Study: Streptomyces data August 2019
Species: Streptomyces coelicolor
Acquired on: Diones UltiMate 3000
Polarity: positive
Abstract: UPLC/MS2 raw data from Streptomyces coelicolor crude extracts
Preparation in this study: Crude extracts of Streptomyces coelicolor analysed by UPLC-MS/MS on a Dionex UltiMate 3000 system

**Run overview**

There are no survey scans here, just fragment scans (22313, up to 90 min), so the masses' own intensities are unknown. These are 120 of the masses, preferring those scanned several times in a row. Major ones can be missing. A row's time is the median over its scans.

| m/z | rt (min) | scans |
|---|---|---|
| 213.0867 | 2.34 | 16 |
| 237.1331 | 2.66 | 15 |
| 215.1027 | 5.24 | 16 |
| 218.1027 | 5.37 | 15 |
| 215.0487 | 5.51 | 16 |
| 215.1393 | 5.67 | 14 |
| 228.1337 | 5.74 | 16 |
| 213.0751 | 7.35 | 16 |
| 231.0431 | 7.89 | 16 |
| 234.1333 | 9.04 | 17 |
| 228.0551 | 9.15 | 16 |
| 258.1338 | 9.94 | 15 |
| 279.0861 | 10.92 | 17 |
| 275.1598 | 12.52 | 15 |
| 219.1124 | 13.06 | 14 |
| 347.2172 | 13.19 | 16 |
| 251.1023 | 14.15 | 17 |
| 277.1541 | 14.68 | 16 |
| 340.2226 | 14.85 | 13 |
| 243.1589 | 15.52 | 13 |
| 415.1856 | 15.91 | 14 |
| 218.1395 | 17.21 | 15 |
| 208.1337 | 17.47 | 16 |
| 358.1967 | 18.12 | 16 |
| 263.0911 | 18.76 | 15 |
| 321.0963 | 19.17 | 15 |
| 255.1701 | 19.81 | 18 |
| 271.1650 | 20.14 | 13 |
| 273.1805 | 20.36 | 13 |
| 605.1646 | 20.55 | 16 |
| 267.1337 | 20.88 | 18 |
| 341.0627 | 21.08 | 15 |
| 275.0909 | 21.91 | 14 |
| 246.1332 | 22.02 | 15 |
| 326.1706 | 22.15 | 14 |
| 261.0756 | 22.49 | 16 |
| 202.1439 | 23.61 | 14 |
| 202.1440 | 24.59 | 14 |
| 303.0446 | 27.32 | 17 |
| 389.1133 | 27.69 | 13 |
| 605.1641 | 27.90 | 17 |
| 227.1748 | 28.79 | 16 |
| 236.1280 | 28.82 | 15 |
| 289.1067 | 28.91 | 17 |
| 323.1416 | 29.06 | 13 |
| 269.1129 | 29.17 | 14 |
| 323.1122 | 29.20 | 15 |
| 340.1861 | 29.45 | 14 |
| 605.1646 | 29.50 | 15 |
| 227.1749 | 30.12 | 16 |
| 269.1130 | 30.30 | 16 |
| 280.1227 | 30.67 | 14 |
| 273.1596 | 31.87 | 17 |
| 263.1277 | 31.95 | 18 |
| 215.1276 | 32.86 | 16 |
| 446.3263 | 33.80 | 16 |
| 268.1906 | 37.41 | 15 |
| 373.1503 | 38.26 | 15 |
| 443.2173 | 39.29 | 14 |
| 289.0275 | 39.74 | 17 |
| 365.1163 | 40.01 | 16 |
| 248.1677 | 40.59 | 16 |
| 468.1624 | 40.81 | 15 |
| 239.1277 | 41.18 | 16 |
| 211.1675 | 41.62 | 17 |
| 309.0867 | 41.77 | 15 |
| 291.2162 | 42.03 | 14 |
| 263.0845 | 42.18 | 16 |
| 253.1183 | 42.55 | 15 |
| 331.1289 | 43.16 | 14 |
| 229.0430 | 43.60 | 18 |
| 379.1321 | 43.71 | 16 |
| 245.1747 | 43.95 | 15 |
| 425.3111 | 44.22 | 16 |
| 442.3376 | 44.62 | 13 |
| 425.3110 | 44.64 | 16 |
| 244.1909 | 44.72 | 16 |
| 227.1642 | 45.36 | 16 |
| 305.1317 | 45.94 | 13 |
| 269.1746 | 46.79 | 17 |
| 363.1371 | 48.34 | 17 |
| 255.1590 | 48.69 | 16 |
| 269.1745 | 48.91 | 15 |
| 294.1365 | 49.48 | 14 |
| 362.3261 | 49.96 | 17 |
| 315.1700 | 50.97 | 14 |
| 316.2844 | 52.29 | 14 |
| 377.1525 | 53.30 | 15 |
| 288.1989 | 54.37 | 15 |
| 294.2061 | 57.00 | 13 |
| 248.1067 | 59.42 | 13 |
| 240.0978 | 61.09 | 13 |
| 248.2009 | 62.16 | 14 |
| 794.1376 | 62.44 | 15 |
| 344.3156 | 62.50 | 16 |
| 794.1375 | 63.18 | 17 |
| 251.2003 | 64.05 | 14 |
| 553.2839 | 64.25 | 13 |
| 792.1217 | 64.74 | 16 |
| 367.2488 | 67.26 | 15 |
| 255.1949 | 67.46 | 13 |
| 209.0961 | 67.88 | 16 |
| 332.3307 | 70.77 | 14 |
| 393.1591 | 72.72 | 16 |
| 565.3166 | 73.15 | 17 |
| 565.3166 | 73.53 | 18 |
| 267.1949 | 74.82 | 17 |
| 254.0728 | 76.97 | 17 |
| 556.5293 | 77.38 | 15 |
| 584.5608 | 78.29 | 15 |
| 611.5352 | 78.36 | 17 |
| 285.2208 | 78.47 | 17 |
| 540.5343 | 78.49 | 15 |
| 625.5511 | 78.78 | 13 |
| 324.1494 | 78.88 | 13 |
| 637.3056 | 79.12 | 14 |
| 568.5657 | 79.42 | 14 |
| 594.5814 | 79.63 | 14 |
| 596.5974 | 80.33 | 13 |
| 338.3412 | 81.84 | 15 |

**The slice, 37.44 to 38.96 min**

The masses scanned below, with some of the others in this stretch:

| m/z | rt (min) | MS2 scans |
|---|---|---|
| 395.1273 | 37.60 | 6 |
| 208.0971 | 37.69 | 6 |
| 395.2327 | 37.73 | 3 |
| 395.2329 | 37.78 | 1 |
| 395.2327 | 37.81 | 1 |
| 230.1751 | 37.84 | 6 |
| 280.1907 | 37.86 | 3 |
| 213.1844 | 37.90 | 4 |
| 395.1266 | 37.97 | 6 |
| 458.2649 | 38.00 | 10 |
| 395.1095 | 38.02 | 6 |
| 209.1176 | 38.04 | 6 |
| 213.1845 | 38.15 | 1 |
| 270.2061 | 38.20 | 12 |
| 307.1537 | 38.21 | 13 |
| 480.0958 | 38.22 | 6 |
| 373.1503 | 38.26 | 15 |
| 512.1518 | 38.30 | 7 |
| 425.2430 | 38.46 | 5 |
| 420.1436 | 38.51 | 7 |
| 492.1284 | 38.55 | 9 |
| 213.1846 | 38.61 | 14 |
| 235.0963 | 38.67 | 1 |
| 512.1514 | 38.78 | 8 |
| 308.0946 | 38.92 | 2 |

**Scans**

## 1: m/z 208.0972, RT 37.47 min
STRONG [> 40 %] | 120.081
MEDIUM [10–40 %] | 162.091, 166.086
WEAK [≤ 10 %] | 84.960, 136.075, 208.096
[M+H]+ of C11H13NO3; best candidate, uncertain: N-acetylphenylalanine, CC(=O)NC(Cc1ccccc1)C(=O)O.
Annotated peaks: 208.096 = precursor | 166.086 = C9H12NO2+ | 162.091 = C10H12NO+ | 120.081 = C8H10N+
Chance of each structure for C11H13NO3 [M+H]+: N-acetylphenylalanine, CC(=O)NC(Cc1ccccc1)C(=O)O 0.61 | other 0.39

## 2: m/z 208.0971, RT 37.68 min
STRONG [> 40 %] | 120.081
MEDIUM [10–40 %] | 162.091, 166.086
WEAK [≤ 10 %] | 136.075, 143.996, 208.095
[M+H]+ of C11H13NO3; best candidate, uncertain: N-acetylphenylalanine, CC(=O)NC(Cc1ccccc1)C(=O)O. Likely class: Carboxylic acids and derivatives.
Annotated peaks: 208.095 = precursor | 166.086 = C9H12NO2+ | 162.091 = C10H12NO+ | 120.081 = C8H10N+
Chance of each structure for C11H13NO3 [M+H]+: N-acetylphenylalanine, CC(=O)NC(Cc1ccccc1)C(=O)O 0.61 | other 0.39

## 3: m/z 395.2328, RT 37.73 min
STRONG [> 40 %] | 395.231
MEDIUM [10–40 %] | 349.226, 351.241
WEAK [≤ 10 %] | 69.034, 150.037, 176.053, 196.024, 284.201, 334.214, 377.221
Tentative composition C24H31N2O3+.
Annotated peaks: 395.231 = precursor | 377.221 = C24H29N2O2+ | 351.241 = C23H31N2O+ | 349.226 = C23H29N2O+ | 334.214 = C23H28NO+ | 284.201 = C19H26NO+ | 69.034 = C4H5O+

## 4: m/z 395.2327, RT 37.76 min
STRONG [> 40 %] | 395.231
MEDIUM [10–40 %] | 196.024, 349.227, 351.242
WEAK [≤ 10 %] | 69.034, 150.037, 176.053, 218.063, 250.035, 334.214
Tentative composition C24H31N2O3+.
Annotated peaks: 395.231 = precursor | 351.242 = C23H31N2O+ | 349.227 = C23H29N2O+ | 334.214 = C23H28NO+ | 69.034 = C4H5O+

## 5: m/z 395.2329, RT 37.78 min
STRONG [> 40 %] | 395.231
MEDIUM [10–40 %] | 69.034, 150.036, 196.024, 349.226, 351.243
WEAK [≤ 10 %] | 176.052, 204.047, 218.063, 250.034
Tentative composition C24H31N2O3+.
Annotated peaks: 395.231 = precursor | 351.243 = C23H31N2O+ | 349.226 = C23H29N2O+ | 69.034 = C4H5O+

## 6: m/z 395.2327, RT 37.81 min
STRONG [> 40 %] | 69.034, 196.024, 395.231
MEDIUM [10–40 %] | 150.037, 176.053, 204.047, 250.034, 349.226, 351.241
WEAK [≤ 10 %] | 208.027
Ion formula C24H31N2O3+; adduct and structure open. A better scan would help confirm this.

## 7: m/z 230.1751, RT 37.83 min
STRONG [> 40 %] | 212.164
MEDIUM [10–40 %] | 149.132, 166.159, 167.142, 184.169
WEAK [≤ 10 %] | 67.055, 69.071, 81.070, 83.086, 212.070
C12H24NO3+; most likely C12H23NO3 as [M+H]+. No structure assigned.
Annotated peaks: 212.164 = C12H22NO2+ | 184.169 = C11H22NO+ | 167.142 = C11H19O+ | 166.159 = C11H20N+ | 149.132 = C11H17+ | 83.086 = C6H11+ | 81.070 = C6H9+ | 69.071 = C5H9+ | 67.055 = C5H7+
Chance of each structure for C12H23NO3 [M+H]+: 12-amino-12-oxododecanoic acid, NC(=O)CCCCCCCCCCC(=O)O (in silico) 0.21 | other 0.79

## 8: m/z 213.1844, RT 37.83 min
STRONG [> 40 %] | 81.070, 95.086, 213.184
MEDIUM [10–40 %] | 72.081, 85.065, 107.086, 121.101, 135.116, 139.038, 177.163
Losses from the precursor: 2 H2O to 177.163. By mass alone: 95.086 C7H11+, 85.065 C5H9O+, 81.070 C6H9+. Formula: undetermined. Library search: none.

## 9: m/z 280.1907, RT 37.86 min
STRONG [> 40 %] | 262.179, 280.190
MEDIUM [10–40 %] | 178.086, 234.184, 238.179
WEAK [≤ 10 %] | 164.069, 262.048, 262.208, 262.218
C16H26NO3+; most likely C16H25NO3 as [M+H]+. No structure assigned.
Annotated peaks: 280.190 = precursor | 262.179 = C16H24NO2+ | 238.179 = C14H24NO2+ | 234.184 = C15H24NO+ | 178.086 = C10H12NO2+ | 164.069 = C9H10NO2+
Chance of each structure for C16H25NO3 [M+H]+: Pyreudione E, CCCCCCCC(O)=C1C(=O)C2CCCCN2C1=O 0.32 | 3-acetyl-5-heptyl-1-hydroxy-2,6-dimethylpyridin-4-one, CCCCCCCc1c(C)n(O)c(C)c(C(C)=O)c1=O 0.14 | CCCCCCCCc1nc(C)c(O)c(C=O)c1CO 0.10 | other 0.44

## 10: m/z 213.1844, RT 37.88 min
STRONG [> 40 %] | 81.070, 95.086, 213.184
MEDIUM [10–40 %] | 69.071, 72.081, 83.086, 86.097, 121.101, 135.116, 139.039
By mass alone: 95.086 C7H11+, 83.086 C6H11+, 81.070 C6H9+, 69.071 C5H9+. Formula: undetermined. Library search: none.

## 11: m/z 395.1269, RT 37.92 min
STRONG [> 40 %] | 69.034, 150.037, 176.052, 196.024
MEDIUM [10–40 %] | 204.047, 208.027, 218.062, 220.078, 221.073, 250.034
By mass alone: 69.034 C4H5O+. Tentative formulas, best first: C18H23N2O6S+, score 0.30. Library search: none.

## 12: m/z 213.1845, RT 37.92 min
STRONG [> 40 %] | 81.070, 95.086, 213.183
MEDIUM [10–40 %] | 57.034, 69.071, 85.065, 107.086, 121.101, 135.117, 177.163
Losses from the precursor: 2 H2O to 177.163. By mass alone: 95.086 C7H11+, 85.065 C5H9O+, 81.070 C6H9+, 57.034 C3H5O+. Formula: undetermined. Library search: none.

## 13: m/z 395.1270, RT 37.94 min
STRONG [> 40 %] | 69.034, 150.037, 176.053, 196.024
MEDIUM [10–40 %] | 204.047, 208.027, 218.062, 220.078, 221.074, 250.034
By mass alone: 69.034 C4H5O+. Tentative formulas, best first: C18H23N2O6S+, score 0.30. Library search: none.

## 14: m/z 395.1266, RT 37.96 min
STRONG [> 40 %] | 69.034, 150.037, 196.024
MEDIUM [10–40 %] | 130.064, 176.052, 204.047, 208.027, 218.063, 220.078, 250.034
By mass alone: 130.064 C9H8N+, 69.034 C4H5O+. Tentative formulas, best first: C18H23N2O6S+, score 0.31. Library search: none.

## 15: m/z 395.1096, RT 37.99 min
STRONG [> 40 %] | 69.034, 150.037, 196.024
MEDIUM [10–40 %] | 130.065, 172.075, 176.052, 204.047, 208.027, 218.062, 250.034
C18H23N2O4S2+; most likely C18H22N2O4S2 as [M+H]+. No structure assigned. A better scan would help confirm this.
Annotated peaks: 250.034 = C12H12NOS2+ | 218.062 = C12H12NOS+ | 204.047 = C11H10NOS+ | 196.024 = C9H10NS2+ | 176.052 = C10H10NS+ | 172.075 = C11H10NO+ | 150.037 = C8H8NS+ | 130.065 = C9H8N+ | 69.034 = C4H5O+

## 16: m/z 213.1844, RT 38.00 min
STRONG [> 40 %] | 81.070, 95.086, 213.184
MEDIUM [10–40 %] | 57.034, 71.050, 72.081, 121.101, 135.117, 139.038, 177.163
Losses from the precursor: 2 H2O to 177.163. By mass alone: 95.086 C7H11+, 81.070 C6H9+, 71.050 C4H7O+, 57.034 C3H5O+. Formula: undetermined. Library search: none.

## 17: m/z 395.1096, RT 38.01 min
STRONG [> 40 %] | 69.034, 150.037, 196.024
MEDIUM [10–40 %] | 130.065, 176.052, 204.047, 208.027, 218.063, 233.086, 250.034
C18H23N2O4S2+; most likely C18H22N2O4S2 as [M+H]+. No structure assigned. A better scan would help confirm this.
Annotated peaks: 250.034 = C12H12NOS2+ | 233.086 = C13H15NOS+• | 218.063 = C12H12NOS+ | 204.047 = C11H10NOS+ | 196.024 = C9H10NS2+ | 176.052 = C10H10NS+ | 150.037 = C8H8NS+ | 130.065 = C9H8N+ | 69.034 = C4H5O+

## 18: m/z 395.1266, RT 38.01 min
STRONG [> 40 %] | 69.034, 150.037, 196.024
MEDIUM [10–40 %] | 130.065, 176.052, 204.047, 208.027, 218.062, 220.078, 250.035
By mass alone: 130.065 C9H8N+, 69.034 C4H5O+. Tentative formulas, best first: C18H23N2O6S+, score 0.30. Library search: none.

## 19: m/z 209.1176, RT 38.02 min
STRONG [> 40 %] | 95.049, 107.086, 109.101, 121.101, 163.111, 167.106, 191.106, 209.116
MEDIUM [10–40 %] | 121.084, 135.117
Ion formula C12H17O3+; adduct and structure open.
Annotated peaks: 209.116 = precursor | 191.106 = C12H15O2+ | 167.106 = C10H15O2+ | 163.111 = C11H15O+ | 135.117 = C10H15+ | 121.101 = C9H13+ | 109.101 = C8H13+ | 107.086 = C8H11+ | 95.049 = C6H7O+

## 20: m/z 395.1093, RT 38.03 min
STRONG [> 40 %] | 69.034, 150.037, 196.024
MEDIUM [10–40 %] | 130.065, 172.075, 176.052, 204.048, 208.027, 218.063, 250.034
C18H23N2O4S2+; most likely C18H22N2O4S2 as [M+H]+. No structure assigned. A better scan would help confirm this.
Annotated peaks: 250.034 = C12H12NOS2+ | 218.063 = C12H12NOS+ | 204.048 = C11H10NOS+ | 196.024 = C9H10NS2+ | 176.052 = C10H10NS+ | 172.075 = C11H10NO+ | 150.037 = C8H8NS+ | 130.065 = C9H8N+ | 69.034 = C4H5O+

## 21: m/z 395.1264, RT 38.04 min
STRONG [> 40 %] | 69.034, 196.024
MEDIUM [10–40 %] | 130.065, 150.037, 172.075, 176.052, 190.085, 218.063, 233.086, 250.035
By mass alone: 130.065 C9H8N+, 69.034 C4H5O+. Tentative formulas, best first: C18H23N2O6S+, score 0.33. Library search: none.

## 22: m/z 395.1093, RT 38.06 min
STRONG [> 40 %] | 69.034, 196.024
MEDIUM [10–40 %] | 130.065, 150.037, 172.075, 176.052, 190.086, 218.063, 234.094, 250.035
C18H23N2O4S2+; most likely C18H22N2O4S2 as [M+H]+. No structure assigned. A better scan would help confirm this.
Annotated peaks: 250.035 = C12H12NOS2+ | 234.094 = C13H16NOS+ | 218.063 = C12H12NOS+ | 196.024 = C9H10NS2+ | 190.086 = C11H12NO2+ | 176.052 = C10H10NS+ | 172.075 = C11H10NO+ | 150.037 = C8H8NS+ | 130.065 = C9H8N+ | 69.034 = C4H5O+

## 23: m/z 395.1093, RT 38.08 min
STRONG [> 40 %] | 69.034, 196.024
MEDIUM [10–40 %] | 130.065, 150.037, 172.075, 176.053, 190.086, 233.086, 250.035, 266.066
C18H23N2O4S2+; most likely C18H22N2O4S2 as [M+H]+. No structure assigned. A better scan would help confirm this.
Annotated peaks: 266.066 = C13H16NOS2+ | 250.035 = C12H12NOS2+ | 233.086 = C13H15NOS+• | 196.024 = C9H10NS2+ | 190.086 = C11H12NO2+ | 176.053 = C10H10NS+ | 172.075 = C11H10NO+ | 150.037 = C8H8NS+ | 130.065 = C9H8N+ | 69.034 = C4H5O+

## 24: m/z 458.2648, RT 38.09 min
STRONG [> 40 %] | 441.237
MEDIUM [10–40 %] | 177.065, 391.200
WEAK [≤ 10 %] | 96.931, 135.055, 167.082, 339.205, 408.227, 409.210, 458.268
Ion formula C25H36N3O5+; adduct and structure open.
Annotated peaks: 458.268 = precursor | 441.237 = C25H33N2O5+ | 409.210 = C24H29N2O4+ | 391.200 = C24H27N2O3+ | 339.205 = C21H27N2O2+ | 177.065 = C9H9N2O2+ | 167.082 = C8H11N2O2+ | 135.055 = C7H7N2O+

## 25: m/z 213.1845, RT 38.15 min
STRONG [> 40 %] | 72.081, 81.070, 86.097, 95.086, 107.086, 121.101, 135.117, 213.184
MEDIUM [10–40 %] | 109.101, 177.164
Losses from the precursor: 2 H2O to 177.164. By mass alone: 109.101 C8H13+, 95.086 C7H11+, 81.070 C6H9+. Formula: undetermined. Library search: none.

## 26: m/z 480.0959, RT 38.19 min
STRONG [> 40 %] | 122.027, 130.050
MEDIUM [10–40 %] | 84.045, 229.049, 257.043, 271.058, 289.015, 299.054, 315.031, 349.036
C21H22NO10S+; most likely C21H21NO10S as [M+H]+. No structure assigned. Likely class: Carboxylic acids and derivatives. A better scan would help confirm this.
Annotated peaks: 349.036 = C16H13O7S+ | 315.031 = C16H11O5S+ | 289.015 = C14H9O5S+ | 257.043 = C14H9O5+ | 229.049 = C13H9O4+ | 130.050 = C5H8NO3+ | 122.027 = C3H8NO2S+ | 84.045 = C4H6NO+

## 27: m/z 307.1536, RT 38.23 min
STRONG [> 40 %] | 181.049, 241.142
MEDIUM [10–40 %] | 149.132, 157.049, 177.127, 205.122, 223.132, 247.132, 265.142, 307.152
Ion formula C17H23O5+; adduct and structure open.
Annotated peaks: 307.152 = precursor | 265.142 = C15H21O4+ | 247.132 = C15H19O3+ | 241.142 = C13H21O4+ | 223.132 = C13H19O3+ | 205.122 = C13H17O2+ | 181.049 = C9H9O4+ | 177.127 = C12H17O+ | 157.049 = C7H9O4+ | 149.132 = C11H17+

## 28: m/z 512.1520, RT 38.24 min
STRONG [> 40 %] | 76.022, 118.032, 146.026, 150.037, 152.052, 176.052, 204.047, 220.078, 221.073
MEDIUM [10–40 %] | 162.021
Tentative composition C22H30N3O7S2+.
Annotated peaks: 221.073 = C11H13N2OS+ | 220.078 = C12H14NOS+ | 204.047 = C11H10NOS+ | 176.052 = C10H10NS+ | 162.021 = C5H8NO3S+ | 152.052 = C8H10NS+ | 150.037 = C8H8NS+ | 146.026 = C5H8NO2S+ | 118.032 = C4H8NOS+ | 76.022 = C2H6NS+

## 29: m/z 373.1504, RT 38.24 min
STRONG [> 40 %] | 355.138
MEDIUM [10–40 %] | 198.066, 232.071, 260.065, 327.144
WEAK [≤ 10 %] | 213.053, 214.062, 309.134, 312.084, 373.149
C18H21N4O5+; most likely C18H20N4O5 as [M+H]+. No structure assigned.
Annotated peaks: 373.149 = precursor | 355.138 = C18H19N4O4+ | 327.144 = C17H19N4O3+ | 309.134 = C17H17N4O2+ | 260.065 = C12H10N3O4+ | 232.071 = C11H10N3O3+ | 213.053 = C13H9O3+ | 198.066 = C11H8N3O+

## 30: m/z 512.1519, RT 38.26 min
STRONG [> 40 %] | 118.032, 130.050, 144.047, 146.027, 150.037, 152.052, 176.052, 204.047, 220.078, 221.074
Tentative composition C22H30N3O7S2+.
Annotated peaks: 221.074 = C11H13N2OS+ | 220.078 = C12H14NOS+ | 204.047 = C11H10NOS+ | 176.052 = C10H10NS+ | 152.052 = C8H10NS+ | 150.037 = C8H8NS+ | 146.027 = C5H8NO2S+ | 144.047 = C6H10NOS+ | 130.050 = C5H8NO3+ | 118.032 = C4H8NOS+

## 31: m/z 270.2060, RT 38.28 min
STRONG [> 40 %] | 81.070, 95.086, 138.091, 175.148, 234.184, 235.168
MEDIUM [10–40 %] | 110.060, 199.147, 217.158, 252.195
Ion formula C15H28NO3+; adduct and structure open.
Annotated peaks: 252.195 = C15H26NO2+ | 235.168 = C15H23O2+ | 234.184 = C15H24NO+ | 217.158 = C15H21O+ | 199.147 = C15H19+ | 175.148 = C13H19+ | 138.091 = C8H12NO+ | 110.060 = C6H8NO+ | 95.086 = C7H11+ | 81.070 = C6H9+

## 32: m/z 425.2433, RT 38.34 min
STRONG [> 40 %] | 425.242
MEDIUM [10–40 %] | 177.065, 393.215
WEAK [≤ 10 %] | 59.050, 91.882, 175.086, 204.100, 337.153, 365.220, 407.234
Ion formula C25H33N2O4+; adduct and structure open.
Annotated peaks: 425.242 = precursor | 407.234 = C25H31N2O3+ | 393.215 = C24H29N2O3+ | 365.220 = C23H29N2O2+ | 337.153 = C20H21N2O3+ | 177.065 = C9H9N2O2+ | 175.086 = C10H11N2O+ | 59.050 = C3H7O+

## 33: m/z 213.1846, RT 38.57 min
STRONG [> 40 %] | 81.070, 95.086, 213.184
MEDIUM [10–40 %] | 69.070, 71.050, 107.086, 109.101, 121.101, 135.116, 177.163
Losses from the precursor: 2 H2O to 177.163. By mass alone: 109.101 C8H13+, 95.086 C7H11+, 81.070 C6H9+, 71.050 C4H7O+, 69.070 C5H9+. Formula: undetermined. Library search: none.

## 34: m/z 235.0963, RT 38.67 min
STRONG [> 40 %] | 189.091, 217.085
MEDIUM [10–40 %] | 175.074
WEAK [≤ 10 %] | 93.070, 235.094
C13H15O4+; most likely C13H14O4 as [M+H]+. No structure assigned.
Annotated peaks: 235.094 = precursor | 217.085 = C13H13O3+ | 189.091 = C12H13O2+ | 175.074 = C11H11O2+ | 93.070 = C7H9+

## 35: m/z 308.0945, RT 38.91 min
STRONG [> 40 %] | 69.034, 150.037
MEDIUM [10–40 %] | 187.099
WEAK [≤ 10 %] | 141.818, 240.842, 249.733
Tentative composition C15H18NO4S+.
Annotated peaks: 187.099 = C12H13NO+• | 150.037 = C8H8NS+ | 69.034 = C4H5O+

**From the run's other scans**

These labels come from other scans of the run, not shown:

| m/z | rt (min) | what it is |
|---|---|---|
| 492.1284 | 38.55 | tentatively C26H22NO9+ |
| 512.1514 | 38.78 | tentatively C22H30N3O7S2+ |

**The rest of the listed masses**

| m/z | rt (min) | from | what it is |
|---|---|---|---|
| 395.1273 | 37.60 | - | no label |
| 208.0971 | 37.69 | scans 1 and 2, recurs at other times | tentatively N-acetylphenylalanine, C11H13NO3 [M+H]+ (perhaps background, or a peak's tail) |
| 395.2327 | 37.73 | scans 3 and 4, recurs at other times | tentatively C24H31N2O3+ (perhaps background, or a peak's tail) |
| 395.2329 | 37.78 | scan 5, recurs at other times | tentatively C24H31N2O3+ (perhaps background, or a peak's tail) |
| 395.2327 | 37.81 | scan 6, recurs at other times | probably C24H31N2O3+ (perhaps background, or a peak's tail) |
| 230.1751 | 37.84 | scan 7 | probably C12H23NO3 [M+H]+ |
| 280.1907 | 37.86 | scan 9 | probably C16H25NO3 [M+H]+ |
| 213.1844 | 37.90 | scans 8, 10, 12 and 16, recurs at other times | no label (perhaps background, or a peak's tail) |
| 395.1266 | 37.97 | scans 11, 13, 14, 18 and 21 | no label |
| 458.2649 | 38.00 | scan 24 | C25H36N3O5+ |
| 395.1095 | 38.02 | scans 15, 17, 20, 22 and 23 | probably C18H22N2O4S2 [M+H]+ |
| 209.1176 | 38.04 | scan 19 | C12H17O3+ |
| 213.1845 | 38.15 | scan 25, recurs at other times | no label (perhaps background, or a peak's tail) |
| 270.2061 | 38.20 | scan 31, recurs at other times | C15H28NO3+ (perhaps background, or a peak's tail) |
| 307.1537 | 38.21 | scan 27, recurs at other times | C17H23O5+ (perhaps background, or a peak's tail) |
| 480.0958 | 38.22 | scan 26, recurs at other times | probably C21H21NO10S [M+H]+ (perhaps background, or a peak's tail) |
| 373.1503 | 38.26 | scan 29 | probably C18H20N4O5 [M+H]+ |
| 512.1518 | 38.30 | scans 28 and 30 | tentatively C22H30N3O7S2+ |
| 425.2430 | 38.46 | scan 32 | C25H33N2O4+ |
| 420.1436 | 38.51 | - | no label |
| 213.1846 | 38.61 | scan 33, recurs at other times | no label (perhaps background, or a peak's tail) |
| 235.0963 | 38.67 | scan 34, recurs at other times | probably C13H14O4 [M+H]+ (perhaps background, or a peak's tail) |
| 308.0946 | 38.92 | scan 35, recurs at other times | tentatively C15H18NO4S+ (perhaps background, or a peak's tail) |